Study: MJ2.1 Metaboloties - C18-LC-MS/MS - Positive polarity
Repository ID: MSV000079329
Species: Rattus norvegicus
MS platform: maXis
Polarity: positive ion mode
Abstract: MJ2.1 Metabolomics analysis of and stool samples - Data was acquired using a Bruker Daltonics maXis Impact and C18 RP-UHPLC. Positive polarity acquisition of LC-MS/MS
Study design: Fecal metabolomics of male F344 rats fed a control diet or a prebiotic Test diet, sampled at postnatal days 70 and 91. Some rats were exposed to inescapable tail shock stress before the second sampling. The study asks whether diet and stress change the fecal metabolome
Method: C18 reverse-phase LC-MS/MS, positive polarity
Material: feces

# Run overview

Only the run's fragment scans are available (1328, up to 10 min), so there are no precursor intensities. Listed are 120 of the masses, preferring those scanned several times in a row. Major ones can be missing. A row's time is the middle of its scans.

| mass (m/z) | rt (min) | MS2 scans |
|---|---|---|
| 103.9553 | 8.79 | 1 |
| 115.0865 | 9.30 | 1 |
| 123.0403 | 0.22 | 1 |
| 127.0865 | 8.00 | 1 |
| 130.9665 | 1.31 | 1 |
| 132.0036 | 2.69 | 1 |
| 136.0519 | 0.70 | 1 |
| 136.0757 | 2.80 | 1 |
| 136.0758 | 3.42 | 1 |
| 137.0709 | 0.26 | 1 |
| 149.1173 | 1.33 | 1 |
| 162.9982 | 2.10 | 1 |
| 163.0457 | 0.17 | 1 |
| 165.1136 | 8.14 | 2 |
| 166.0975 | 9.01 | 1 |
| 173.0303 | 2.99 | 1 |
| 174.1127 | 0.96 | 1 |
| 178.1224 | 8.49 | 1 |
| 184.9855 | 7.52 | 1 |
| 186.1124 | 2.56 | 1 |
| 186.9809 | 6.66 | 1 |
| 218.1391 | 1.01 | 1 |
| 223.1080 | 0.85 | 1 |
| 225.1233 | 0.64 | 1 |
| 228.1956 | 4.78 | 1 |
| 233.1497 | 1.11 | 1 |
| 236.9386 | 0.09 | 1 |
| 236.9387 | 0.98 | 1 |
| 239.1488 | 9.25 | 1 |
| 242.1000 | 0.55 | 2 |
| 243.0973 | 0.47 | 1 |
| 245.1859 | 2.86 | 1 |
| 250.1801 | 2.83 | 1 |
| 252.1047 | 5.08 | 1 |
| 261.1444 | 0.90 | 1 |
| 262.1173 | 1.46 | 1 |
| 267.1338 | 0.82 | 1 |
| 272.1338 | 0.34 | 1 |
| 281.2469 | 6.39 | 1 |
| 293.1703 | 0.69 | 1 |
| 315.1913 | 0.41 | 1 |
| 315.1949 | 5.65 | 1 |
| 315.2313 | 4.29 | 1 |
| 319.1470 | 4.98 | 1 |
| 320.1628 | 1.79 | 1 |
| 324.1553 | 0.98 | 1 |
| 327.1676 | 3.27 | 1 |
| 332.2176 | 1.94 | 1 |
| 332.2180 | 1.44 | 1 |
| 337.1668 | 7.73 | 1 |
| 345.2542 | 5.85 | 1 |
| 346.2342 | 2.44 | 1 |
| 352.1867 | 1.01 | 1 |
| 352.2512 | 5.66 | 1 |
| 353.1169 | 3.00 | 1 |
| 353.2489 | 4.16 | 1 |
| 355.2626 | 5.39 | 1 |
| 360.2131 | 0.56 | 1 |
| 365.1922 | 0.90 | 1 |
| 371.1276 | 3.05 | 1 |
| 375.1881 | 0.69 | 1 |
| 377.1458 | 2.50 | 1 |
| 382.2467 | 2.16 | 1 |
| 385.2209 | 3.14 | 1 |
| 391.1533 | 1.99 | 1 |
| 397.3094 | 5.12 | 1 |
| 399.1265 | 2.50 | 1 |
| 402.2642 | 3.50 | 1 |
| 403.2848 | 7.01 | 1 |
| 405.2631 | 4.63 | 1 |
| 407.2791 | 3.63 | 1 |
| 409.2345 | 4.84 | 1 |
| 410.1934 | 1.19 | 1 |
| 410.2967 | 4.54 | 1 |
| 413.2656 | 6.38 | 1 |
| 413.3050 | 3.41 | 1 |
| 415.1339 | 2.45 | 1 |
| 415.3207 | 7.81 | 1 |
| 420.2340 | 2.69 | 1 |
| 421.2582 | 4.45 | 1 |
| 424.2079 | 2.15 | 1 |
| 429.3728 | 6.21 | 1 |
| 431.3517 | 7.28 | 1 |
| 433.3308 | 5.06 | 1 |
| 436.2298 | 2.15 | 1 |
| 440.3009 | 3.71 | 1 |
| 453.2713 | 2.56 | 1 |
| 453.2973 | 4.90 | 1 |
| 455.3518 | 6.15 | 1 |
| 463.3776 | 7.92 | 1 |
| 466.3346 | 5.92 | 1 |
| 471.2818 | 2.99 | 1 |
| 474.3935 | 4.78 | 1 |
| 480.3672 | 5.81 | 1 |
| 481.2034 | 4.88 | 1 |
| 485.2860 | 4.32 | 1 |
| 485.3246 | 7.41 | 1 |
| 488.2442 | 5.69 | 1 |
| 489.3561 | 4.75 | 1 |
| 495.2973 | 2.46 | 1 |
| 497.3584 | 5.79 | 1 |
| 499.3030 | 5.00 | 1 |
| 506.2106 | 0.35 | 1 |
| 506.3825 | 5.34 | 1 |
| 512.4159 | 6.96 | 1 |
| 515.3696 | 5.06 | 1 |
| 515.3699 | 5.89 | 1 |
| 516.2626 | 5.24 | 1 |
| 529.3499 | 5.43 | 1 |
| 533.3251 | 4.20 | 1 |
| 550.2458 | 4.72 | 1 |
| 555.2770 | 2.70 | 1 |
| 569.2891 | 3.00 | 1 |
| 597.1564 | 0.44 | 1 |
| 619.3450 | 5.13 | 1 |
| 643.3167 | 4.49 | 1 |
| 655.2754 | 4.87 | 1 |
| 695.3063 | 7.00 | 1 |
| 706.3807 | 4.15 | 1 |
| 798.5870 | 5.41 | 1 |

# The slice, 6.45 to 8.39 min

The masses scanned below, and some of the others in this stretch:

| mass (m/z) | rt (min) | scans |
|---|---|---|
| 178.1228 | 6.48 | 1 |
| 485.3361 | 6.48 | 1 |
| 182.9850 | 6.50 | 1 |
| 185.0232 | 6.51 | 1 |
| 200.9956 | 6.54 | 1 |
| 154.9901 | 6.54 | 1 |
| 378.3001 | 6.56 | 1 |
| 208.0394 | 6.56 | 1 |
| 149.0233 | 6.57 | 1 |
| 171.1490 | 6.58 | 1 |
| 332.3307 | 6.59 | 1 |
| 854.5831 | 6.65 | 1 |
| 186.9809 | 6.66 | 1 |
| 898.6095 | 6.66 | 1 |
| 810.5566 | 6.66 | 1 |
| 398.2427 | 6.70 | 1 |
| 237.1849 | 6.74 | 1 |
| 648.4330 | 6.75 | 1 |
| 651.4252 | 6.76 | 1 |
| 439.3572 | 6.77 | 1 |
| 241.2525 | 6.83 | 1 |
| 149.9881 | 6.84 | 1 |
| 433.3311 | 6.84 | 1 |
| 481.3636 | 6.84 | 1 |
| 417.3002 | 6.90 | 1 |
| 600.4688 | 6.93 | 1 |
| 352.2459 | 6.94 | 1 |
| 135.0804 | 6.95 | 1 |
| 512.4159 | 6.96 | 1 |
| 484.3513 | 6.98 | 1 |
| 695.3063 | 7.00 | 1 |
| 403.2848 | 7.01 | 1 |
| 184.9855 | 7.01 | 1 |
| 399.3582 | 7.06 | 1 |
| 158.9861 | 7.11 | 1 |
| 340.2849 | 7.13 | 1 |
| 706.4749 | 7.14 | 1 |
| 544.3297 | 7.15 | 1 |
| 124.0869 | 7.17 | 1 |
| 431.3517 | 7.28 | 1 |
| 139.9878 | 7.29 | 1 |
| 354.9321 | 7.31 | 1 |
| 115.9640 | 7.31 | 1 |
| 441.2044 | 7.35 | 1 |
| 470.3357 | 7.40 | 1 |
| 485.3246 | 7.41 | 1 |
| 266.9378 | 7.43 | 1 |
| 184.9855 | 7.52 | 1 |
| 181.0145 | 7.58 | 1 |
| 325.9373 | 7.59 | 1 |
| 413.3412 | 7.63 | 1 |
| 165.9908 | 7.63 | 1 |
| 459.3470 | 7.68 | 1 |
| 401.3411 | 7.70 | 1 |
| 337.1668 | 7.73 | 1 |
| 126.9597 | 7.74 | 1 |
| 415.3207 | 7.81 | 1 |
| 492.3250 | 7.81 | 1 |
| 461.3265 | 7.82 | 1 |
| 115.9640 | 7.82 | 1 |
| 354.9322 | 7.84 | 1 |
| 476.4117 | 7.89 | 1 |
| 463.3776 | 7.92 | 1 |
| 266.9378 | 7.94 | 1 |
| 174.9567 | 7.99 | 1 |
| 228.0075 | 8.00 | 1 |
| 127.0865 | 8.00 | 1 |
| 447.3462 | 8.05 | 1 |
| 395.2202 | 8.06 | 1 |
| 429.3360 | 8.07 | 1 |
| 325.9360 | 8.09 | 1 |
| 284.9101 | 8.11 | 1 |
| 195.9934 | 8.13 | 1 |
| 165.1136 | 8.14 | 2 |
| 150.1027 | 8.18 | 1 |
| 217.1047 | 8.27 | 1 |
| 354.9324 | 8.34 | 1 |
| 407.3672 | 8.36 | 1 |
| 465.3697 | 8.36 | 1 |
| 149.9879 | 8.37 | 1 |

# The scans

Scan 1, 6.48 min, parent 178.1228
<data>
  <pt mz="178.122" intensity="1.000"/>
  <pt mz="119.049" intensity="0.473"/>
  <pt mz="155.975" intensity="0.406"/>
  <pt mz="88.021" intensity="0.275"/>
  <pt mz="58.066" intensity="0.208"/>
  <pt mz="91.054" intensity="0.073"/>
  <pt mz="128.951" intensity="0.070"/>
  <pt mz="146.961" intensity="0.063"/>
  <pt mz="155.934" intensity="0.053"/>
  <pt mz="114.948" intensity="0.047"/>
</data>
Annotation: Composition C11H16NO+; not identified further.

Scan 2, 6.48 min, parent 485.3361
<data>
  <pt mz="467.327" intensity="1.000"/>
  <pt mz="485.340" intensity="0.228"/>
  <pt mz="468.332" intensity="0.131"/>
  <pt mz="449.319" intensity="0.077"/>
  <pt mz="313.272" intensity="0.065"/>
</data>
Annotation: Likely formula C29H44N2O4 ([M+H]+, ion C29H45N2O4+).
Peak assignments:
- 449.319 C29H41N2O2+ loss of 2 H2O
- 467.327 C29H43N2O3+ loss of H2O
- 485.340 C29H45N2O4+ precursor

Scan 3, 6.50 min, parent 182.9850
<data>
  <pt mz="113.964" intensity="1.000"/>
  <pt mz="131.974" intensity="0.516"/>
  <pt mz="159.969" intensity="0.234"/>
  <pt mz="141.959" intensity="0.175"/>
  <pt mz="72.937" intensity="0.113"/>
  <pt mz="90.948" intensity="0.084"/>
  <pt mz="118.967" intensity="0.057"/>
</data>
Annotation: Likely inorganic or metal-containing ion.

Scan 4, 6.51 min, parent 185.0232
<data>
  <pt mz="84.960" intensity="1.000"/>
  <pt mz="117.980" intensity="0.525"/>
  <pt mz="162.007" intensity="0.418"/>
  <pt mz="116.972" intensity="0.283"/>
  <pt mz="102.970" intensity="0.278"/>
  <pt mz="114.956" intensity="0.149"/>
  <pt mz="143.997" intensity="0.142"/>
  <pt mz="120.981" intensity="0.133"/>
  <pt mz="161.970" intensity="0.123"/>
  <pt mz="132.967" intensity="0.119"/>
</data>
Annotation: Likely inorganic or metal-containing ion.

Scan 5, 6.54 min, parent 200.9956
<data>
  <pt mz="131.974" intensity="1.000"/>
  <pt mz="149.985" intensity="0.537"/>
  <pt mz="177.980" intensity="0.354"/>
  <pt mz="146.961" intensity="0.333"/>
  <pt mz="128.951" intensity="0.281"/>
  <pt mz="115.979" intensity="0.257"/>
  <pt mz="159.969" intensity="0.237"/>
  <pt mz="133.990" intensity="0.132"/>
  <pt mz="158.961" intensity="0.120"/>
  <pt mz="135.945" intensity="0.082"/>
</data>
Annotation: Likely inorganic or metal-containing ion.

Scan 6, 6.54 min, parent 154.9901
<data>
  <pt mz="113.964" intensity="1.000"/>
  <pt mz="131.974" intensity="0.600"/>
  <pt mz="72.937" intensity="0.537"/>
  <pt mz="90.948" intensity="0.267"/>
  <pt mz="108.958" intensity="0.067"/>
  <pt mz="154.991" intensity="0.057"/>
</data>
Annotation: Likely inorganic or metal-containing ion.

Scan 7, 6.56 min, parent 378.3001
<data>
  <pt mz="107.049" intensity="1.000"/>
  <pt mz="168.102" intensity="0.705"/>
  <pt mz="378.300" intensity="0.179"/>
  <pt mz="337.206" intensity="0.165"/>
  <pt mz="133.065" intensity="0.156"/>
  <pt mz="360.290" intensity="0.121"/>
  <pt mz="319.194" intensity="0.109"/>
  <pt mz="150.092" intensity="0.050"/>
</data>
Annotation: Composition C23H40NO3+; not identified further. Likely class: Benzene and substituted derivatives.
Peak assignments:
- 107.049 C7H7O+
- 133.065 C9H9O+
- 150.092 C9H12NO+
- 168.102 C9H14NO2+
- 360.290 C23H38NO2+ loss of H2O
- 378.300 C23H40NO3+ precursor

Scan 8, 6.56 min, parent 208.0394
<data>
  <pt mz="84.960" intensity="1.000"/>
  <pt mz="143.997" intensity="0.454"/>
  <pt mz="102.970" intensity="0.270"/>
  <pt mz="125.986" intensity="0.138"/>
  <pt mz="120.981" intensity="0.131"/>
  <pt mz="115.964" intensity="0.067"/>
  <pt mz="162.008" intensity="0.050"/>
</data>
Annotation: Likely calcium adduct ion: CaC7H10N3O2+.

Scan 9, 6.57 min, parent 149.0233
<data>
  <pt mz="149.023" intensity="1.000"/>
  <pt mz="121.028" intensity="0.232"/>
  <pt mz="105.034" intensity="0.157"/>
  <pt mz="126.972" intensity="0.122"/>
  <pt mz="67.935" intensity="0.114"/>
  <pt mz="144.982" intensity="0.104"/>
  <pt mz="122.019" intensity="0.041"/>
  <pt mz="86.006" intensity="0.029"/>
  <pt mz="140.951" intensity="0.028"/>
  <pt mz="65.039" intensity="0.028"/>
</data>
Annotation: Composition C8H5O3+; not identified further. This scan alone may not settle the call.

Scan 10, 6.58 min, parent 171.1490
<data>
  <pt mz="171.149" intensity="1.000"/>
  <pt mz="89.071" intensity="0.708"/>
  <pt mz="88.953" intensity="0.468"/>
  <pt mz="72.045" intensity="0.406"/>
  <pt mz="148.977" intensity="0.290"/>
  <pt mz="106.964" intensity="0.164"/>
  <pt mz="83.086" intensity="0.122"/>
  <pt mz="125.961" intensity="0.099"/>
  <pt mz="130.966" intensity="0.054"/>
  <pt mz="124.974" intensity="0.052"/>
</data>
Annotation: Likely formula C9H18N2O ([M+H]+, ion C9H19N2O+).
Possible structures for C9H18N2O [M+H]+ (probability):
- 3-Cyclohexyl-1,1-dimethylurea, CN(C)C(=O)NC1CCCCC1, p=0.31
- 1-Cyclohexyl-3-ethylurea, CCNC(=O)NC1CCCCC1, p=0.04
- none of these, p=0.65
Peak assignments:
- 72.045 C3H6NO+ loss of C6H13N
- 83.086 C6H11+ loss of C3H8N2O
- 89.071 C3H9N2O+ loss of C6H10
- 171.149 C9H19N2O+ precursor

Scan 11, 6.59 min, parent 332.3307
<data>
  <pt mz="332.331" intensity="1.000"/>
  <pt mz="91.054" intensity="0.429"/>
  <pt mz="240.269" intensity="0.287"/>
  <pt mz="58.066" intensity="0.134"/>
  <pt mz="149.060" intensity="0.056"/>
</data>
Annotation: Composition C23H42N+; not identified further. Likely class: Benzene and substituted derivatives.
Peak assignments:
- 58.066 C3H8N+
- 91.054 C7H7+
- 240.269 C16H34N+ loss of C7H8
- 332.331 C23H42N+ precursor

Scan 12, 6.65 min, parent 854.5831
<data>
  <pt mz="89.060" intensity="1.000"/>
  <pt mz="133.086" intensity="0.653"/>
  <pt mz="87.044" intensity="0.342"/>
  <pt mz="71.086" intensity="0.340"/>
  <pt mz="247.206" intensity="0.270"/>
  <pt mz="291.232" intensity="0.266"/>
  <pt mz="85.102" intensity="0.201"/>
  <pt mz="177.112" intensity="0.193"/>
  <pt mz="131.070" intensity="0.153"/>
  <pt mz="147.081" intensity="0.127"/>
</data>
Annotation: [M+NH4]+ of C43H80O15; a weak lead is CCCCCCCCCc1ccc(OCCOCCOCCOCCOCCOCCOCCOCCOCCOCCOCCOCCOCCOCCO)cc1 or something close to it. Likely class: Phenol ethers.
Possible structures for C43H80O15 [M+NH4]+ (probability):
- CCCCCCCCCc1ccc(OCCOCCOCCOCCOCCOCCOCCOCCOCCOCCOCCOCCOCCOCCO)cc1, p=0.33
- CCC(C)CCC(CC)c1ccc(OCCOCCOCCOCCOCCOCCOCCOCCOCCOCCOCCOCCOCCOCCO)cc1, p=0.06
- CCCCCCC(C)(C)c1ccc(OCCOCCOCCOCCOCCOCCOCCOCCOCCOCCOCCOCCOCCOCCO)cc1, p=0.04
- none of these, p=0.57
Peak assignments:
- 71.086 C5H11+
- 85.102 C6H13+
- 87.044 C4H7O2+
- 89.060 C4H9O2+
- 131.070 C6H11O3+
- 133.086 C6H13O3+
- 147.081 C10H11O+
- 177.112 C8H17O4+
- 247.206 C17H27O+
- 291.232 C19H31O2+

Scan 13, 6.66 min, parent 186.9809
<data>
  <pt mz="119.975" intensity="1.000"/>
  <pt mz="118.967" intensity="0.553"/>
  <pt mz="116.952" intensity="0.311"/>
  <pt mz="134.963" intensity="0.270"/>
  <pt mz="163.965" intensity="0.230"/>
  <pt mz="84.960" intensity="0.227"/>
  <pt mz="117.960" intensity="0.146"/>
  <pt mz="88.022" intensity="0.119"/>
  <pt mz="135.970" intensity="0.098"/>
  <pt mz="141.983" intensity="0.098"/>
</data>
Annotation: Likely inorganic or metal-containing ion.

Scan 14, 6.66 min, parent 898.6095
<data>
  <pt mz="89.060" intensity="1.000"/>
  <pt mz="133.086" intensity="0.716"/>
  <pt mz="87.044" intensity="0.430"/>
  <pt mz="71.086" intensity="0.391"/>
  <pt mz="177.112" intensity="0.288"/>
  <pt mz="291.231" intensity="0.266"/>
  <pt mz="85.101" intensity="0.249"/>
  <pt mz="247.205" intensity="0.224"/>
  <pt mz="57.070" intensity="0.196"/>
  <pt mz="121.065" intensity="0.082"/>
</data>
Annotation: [M+NH4]+ of C45H84O16; a weak lead is CCCCCCCCCc1ccc(OCCOCCOCCOCCOCCOCCOCCOCCOCCOCCOCCOCCOCCOCCOCCO)cc1 or something close to it.
Possible structures for C45H84O16 [M+NH4]+ (probability):
- CCCCCCCCCc1ccc(OCCOCCOCCOCCOCCOCCOCCOCCOCCOCCOCCOCCOCCOCCOCCO)cc1, p=0.39
- CCC(C)CCC(CC)c1ccc(OCCOCCOCCOCCOCCOCCOCCOCCOCCOCCOCCOCCOCCOCCOCCO)cc1, p=0.04
- none of these, p=0.57
Peak assignments:
- 57.070 C4H9+
- 71.086 C5H11+
- 85.101 C6H13+
- 87.044 C4H7O2+
- 89.060 C4H9O2+
- 121.065 C8H9O+
- 133.086 C6H13O3+
- 177.112 C8H17O4+
- 247.205 C17H27O+
- 291.231 C19H31O2+

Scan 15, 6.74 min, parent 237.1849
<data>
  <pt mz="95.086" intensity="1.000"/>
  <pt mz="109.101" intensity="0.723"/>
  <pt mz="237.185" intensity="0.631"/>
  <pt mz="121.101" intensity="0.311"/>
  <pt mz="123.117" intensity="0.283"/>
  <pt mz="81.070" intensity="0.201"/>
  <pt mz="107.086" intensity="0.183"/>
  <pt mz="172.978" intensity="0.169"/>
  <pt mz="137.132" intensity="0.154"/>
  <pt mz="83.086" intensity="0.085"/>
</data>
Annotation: Composition C15H25O2+; not identified further.
Peak assignments:
- 81.070 C6H9+
- 83.086 C6H11+
- 95.086 C7H11+
- 107.086 C8H11+
- 109.101 C8H13+
- 121.101 C9H13+
- 123.117 C9H15+
- 137.132 C10H17+
- 237.185 C15H25O2+ precursor

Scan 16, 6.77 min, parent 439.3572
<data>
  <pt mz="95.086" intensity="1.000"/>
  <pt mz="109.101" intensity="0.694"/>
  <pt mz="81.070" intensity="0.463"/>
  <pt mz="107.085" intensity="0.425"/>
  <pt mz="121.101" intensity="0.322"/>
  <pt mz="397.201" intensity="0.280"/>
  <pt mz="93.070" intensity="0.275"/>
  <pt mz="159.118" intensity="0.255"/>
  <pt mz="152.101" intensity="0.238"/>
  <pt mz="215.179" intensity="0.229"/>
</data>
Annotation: Composition C30H47O2+; not identified further.
Peak assignments:
- 81.070 C6H9+
- 93.070 C7H9+
- 95.086 C7H11+
- 107.085 C8H11+
- 109.101 C8H13+
- 121.101 C9H13+
- 215.179 C16H23+

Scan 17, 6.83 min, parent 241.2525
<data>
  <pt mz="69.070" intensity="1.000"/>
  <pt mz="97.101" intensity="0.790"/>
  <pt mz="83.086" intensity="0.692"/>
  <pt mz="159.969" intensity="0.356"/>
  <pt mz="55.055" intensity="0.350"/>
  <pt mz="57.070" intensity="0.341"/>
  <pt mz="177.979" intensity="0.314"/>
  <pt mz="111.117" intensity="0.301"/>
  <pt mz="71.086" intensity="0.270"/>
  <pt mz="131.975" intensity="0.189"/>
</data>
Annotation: Composition C16H33O+; not identified further.
Peak assignments:
- 55.055 C4H7+
- 57.070 C4H9+
- 69.070 C5H9+
- 71.086 C5H11+
- 83.086 C6H11+
- 97.101 C7H13+
- 111.117 C8H15+

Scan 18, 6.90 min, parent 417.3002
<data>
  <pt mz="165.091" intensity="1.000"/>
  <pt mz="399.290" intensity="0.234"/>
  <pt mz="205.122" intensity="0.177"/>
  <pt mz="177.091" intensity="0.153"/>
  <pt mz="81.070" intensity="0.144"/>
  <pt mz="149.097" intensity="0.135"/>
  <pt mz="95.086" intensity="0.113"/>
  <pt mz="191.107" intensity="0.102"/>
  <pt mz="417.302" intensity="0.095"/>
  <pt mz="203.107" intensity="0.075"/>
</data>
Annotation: Composition C26H41O4+; not identified further. Likely class: Prenol lipids.
Peak assignments:
- 81.070 C6H9+
- 95.086 C7H11+
- 149.097 C10H13O+
- 165.091 C10H13O2+
- 177.091 C11H13O2+
- 191.107 C12H15O2+
- 203.107 C13H15O2+
- 205.122 C13H17O2+
- 399.290 C26H39O3+ loss of H2O
- 417.302 C26H41O4+ precursor

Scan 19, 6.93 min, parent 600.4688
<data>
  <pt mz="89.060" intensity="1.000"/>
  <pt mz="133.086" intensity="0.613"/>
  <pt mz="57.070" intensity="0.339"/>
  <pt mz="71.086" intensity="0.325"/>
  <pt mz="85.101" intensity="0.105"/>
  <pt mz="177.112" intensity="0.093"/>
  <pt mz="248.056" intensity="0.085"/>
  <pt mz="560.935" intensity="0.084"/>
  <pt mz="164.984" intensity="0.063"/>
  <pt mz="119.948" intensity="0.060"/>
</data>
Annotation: [M+NH4]+, C30H62O10, CCCCCCCCCCCCOCCOCCOCCOCCOCCOCCOCCOCCOCCO, Polidocanol [level 2] Chain isomers are possible. Class: Organooxygen compounds.
Peak assignments:
- 57.070 C4H9+
- 71.086 C5H11+
- 85.101 C6H13+
- 89.060 C4H9O2+
- 133.086 C6H13O3+
- 177.112 C8H17O4+

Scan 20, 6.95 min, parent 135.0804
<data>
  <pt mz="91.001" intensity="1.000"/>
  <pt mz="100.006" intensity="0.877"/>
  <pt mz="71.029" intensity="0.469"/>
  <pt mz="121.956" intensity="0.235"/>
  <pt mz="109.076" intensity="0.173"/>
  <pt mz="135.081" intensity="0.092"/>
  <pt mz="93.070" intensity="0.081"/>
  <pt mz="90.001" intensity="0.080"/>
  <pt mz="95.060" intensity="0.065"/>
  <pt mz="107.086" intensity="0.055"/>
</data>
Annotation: Composition C9H11O+; not identified further. May be an in-source fragment. Some main peaks are unassigned, so the spectrum may be mixed.

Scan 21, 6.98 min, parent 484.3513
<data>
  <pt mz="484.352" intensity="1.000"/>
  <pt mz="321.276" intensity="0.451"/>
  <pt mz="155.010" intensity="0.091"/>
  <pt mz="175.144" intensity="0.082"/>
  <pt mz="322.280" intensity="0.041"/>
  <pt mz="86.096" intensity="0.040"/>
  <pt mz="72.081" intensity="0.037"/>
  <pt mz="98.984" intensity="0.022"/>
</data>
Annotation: By mass alone: 86.096 C5H12N+, 72.081 C4H10N+.

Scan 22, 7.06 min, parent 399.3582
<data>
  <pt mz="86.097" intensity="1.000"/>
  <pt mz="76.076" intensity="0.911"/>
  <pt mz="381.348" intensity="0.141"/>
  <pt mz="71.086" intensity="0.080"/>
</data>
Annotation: Likely formula C23H46N2O3 ([M+H]+, ion C23H47N2O3+). Likely class: Carboxylic acids and derivatives.
Peak assignments:
- 71.086 C5H11+
- 76.076 C3H10NO+
- 86.097 C5H12N+
- 381.348 C23H45N2O2+ loss of H2O

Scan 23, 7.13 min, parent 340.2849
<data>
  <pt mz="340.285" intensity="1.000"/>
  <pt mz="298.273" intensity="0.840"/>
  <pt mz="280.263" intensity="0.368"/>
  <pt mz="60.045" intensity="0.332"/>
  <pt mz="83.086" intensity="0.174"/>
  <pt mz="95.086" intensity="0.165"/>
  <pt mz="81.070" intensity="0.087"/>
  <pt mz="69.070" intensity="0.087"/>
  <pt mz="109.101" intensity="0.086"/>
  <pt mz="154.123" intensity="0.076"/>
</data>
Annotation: Composition C20H38NO3+; not identified further.
Peak assignments:
- 60.045 C2H6NO+
- 69.070 C5H9+
- 81.070 C6H9+
- 83.086 C6H11+
- 95.086 C7H11+
- 109.101 C8H13+
- 154.123 C9H16NO+
- 280.263 C18H34NO+ loss of C2H4O2
- 298.273 C18H36NO2+ loss of C2H2O
- 340.285 C20H38NO3+ precursor

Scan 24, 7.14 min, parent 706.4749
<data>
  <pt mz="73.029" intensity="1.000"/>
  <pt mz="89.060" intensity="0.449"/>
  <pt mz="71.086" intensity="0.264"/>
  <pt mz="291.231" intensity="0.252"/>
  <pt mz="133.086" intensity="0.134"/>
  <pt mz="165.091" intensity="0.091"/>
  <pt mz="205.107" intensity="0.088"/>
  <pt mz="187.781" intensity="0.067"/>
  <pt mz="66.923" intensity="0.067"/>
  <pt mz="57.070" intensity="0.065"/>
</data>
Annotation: Likely formula C36H64O12 ([M+NH4]+, ion C36H68NO12+).
Possible structures for C36H64O12 [M+NH4]+ (probability):
- CCCCCCCCCc1ccc(OCCOCCOCCOCCOCCOCCOCCOCCOCCOCCOC=O)cc1 (in silico), p=0.15
- CCCCCCCCCc1ccc(OCCOCCOCCOCCOCCOCCOCCOCCOCCOCC(=O)OC)cc1, p=0.08
- CCCCCCCCCc1ccc(OCCOCCOCCOCCOCCOCCOCCOCCOCCOCCC(=O)O)cc1, p=0.07
- none of these, p=0.70
Peak assignments:
- 57.070 C4H9+
- 71.086 C5H11+
- 73.029 C3H5O2+
- 89.060 C4H9O2+
- 133.086 C6H13O3+
- 165.091 C10H13O2+
- 205.107 C9H17O5+
- 291.231 C19H31O2+

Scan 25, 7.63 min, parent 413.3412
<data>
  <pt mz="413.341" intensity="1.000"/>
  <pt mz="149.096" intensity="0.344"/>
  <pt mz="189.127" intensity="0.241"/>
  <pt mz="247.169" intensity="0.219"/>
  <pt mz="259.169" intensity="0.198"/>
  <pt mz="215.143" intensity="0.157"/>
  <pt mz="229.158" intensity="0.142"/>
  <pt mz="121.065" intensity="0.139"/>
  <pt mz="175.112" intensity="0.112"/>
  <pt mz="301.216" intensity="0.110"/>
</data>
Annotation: Composition C28H45O2+; not identified further.
Peak assignments:
- 121.065 C8H9O+
- 149.096 C10H13O+
- 175.112 C12H15O+
- 189.127 C13H17O+
- 215.143 C15H19O+
- 229.158 C16H21O+
- 247.169 C16H23O2+
- 259.169 C17H23O2+
- 301.216 C20H29O2+
- 413.341 C28H45O2+ precursor

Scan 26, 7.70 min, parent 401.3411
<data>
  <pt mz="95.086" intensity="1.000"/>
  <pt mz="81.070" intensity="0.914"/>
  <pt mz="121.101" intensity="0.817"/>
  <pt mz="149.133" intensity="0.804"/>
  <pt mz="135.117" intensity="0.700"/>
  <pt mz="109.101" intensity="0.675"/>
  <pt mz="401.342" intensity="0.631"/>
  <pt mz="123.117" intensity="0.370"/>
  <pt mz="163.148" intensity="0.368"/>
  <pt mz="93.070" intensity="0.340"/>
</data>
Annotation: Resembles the [M+H-H2O]+ spectrum of Lithocholic acid (CC(CCC(=O)O)C1CCC2C3CCC4CC(O)CCC4(C)C3CCC12C, m/z 359.2945); the precursor differs by +C3H6. Ion formula C27H45O2+. The formula is firmer than the structure.
Peak assignments:
- 81.070 C6H9+
- 93.070 C7H9+
- 95.086 C7H11+
- 109.101 C8H13+
- 121.101 C9H13+
- 123.117 C9H15+
- 135.117 C10H15+
- 149.133 C11H17+
- 163.148 C12H19+
- 401.342 C27H45O2+ precursor

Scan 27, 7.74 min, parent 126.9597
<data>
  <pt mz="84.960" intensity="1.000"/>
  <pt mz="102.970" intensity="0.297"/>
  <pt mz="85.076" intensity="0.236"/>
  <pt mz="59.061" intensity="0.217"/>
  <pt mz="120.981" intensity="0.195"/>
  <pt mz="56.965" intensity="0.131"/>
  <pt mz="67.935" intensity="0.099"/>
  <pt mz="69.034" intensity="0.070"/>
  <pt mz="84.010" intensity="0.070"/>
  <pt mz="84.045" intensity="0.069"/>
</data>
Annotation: No confident match or formula.

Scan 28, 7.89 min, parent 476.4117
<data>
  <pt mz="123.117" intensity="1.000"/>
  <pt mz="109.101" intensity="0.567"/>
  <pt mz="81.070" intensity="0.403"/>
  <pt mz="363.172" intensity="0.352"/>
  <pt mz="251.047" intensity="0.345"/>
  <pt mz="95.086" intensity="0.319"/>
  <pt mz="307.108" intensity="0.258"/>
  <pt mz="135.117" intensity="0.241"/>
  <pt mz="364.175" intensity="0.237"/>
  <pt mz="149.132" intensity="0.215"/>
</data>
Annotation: Likely formula C30H50O3 ([M+NH4]+, ion C30H54NO3+). Likely class: Prenol lipids.
Peak assignments:
- 81.070 C6H9+
- 95.086 C7H11+
- 109.101 C8H13+
- 123.117 C9H15+
- 135.117 C10H15+
- 149.132 C11H17+

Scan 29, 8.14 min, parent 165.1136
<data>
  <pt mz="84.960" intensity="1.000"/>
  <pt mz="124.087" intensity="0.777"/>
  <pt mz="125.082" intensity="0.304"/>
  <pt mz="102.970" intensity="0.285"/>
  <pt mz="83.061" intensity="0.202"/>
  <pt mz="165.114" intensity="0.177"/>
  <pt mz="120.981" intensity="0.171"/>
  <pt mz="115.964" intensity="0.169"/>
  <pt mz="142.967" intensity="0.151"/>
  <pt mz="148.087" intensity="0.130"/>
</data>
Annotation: Ion formula probably C8H13N4+. Some main peaks are unassigned, so the spectrum may be mixed.

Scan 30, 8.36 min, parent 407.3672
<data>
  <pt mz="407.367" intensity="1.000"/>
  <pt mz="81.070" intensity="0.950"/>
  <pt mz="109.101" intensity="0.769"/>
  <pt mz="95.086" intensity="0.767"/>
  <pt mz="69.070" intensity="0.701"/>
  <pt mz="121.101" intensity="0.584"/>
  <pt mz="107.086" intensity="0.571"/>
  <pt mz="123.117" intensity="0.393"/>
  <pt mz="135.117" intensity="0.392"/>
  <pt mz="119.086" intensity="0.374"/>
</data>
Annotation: Composition C30H47+; not identified further.
Peak assignments:
- 69.070 C5H9+
- 81.070 C6H9+
- 95.086 C7H11+
- 107.086 C8H11+
- 109.101 C8H13+
- 119.086 C9H11+
- 121.101 C9H13+
- 123.117 C9H15+
- 135.117 C10H15+
- 407.367 C30H47+ precursor

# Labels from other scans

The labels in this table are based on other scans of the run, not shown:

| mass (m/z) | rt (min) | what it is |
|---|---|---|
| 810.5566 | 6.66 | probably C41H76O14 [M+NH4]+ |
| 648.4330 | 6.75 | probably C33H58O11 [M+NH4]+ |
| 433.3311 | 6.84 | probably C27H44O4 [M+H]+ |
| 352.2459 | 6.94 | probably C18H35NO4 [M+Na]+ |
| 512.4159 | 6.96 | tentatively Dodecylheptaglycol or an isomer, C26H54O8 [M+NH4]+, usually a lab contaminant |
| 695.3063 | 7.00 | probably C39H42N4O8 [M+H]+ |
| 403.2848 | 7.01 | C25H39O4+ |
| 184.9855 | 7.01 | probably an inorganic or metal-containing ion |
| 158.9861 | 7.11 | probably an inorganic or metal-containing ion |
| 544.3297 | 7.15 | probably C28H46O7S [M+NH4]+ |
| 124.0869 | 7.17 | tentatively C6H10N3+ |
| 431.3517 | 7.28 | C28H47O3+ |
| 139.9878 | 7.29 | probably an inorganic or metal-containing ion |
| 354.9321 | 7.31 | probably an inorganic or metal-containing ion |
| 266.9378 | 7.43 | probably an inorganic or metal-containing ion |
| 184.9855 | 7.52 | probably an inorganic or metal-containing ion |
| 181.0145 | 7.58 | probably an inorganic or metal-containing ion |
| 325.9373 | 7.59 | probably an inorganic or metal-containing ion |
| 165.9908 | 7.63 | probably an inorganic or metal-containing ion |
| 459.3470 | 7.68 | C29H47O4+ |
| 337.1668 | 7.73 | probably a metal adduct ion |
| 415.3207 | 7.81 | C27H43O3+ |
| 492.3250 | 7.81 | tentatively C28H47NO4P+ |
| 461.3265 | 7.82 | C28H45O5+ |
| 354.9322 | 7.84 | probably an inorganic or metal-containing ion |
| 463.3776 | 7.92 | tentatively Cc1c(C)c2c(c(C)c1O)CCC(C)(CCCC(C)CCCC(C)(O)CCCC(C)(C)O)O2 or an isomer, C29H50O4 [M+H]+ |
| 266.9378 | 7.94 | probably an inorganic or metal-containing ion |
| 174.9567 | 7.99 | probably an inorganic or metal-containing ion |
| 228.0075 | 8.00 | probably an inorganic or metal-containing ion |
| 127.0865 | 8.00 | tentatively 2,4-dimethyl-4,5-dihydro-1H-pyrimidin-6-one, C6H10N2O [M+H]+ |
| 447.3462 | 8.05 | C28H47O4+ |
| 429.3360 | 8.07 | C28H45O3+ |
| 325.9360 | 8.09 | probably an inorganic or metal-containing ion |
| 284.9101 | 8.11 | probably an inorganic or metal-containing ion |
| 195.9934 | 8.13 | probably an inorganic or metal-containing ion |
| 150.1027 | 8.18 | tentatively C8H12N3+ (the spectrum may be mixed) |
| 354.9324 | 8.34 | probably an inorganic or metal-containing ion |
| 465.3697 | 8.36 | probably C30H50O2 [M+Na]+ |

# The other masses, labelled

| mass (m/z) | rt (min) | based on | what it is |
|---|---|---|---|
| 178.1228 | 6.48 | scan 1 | probably C11H16NO+ |
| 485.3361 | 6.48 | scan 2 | probably C29H44N2O4 [M+H]+ |
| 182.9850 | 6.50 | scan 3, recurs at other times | probably an inorganic or metal-containing ion (perhaps background, or a peak's tail) |
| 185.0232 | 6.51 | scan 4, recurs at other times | probably an inorganic or metal-containing ion (perhaps background, or a peak's tail) |
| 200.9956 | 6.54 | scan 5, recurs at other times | probably an inorganic or metal-containing ion (perhaps background, or a peak's tail) |
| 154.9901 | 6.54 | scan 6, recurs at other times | probably an inorganic or metal-containing ion (perhaps background, or a peak's tail) |
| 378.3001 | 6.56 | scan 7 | C23H40NO3+ |
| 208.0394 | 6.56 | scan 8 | probably a calcium adduct ion |
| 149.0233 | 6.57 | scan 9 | probably C8H5O3+ |
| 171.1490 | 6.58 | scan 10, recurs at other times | probably C9H18N2O [M+H]+ (perhaps background, or a peak's tail) |
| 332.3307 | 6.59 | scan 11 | C23H42N+ |
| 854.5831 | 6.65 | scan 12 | tentatively CCCCCCCCCc1ccc(OCCOCCOCCOCCOCCOCCOCCOCCOCCOCCOCCOCCOCCOCCO)cc1 or an isomer, C43H80O15 [M+NH4]+, usually a lab contaminant |
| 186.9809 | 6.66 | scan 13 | probably an inorganic or metal-containing ion |
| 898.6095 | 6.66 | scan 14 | tentatively CCCCCCCCCc1ccc(OCCOCCOCCOCCOCCOCCOCCOCCOCCOCCOCCOCCOCCOCCOCCO)cc1 or an isomer, C45H84O16 [M+NH4]+, usually a lab contaminant |
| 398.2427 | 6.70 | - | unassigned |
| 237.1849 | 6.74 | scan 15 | C15H25O2+ |
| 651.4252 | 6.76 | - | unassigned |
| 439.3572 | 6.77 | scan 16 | C30H47O2+ |
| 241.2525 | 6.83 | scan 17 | C16H33O+ |
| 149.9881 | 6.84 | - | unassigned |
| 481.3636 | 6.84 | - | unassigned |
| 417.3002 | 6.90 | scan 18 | C26H41O4+ |
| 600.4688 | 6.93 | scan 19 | putatively Polidocanol or an isomer, C30H62O10 [M+NH4]+, usually a lab contaminant |
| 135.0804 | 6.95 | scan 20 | probably C9H11O+ (the spectrum may be mixed) |
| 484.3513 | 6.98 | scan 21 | unassigned |
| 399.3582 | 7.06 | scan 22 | probably C23H46N2O3 [M+H]+ |
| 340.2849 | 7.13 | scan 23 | C20H38NO3+ |
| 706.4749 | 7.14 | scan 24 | probably C36H64O12 [M+NH4]+ |
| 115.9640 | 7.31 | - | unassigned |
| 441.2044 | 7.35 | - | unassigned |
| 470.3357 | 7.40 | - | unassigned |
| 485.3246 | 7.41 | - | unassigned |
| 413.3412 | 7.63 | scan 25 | C28H45O2+ |
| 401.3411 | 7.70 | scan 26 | C27H45O2+ |
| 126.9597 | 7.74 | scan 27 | unassigned |
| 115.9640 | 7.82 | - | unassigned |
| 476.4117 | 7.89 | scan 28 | probably C30H50O3 [M+NH4]+ |
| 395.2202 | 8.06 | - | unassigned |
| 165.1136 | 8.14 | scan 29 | tentatively C8H13N4+ (the spectrum may be mixed) |
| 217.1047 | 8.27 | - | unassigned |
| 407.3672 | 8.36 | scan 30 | C30H47+ |
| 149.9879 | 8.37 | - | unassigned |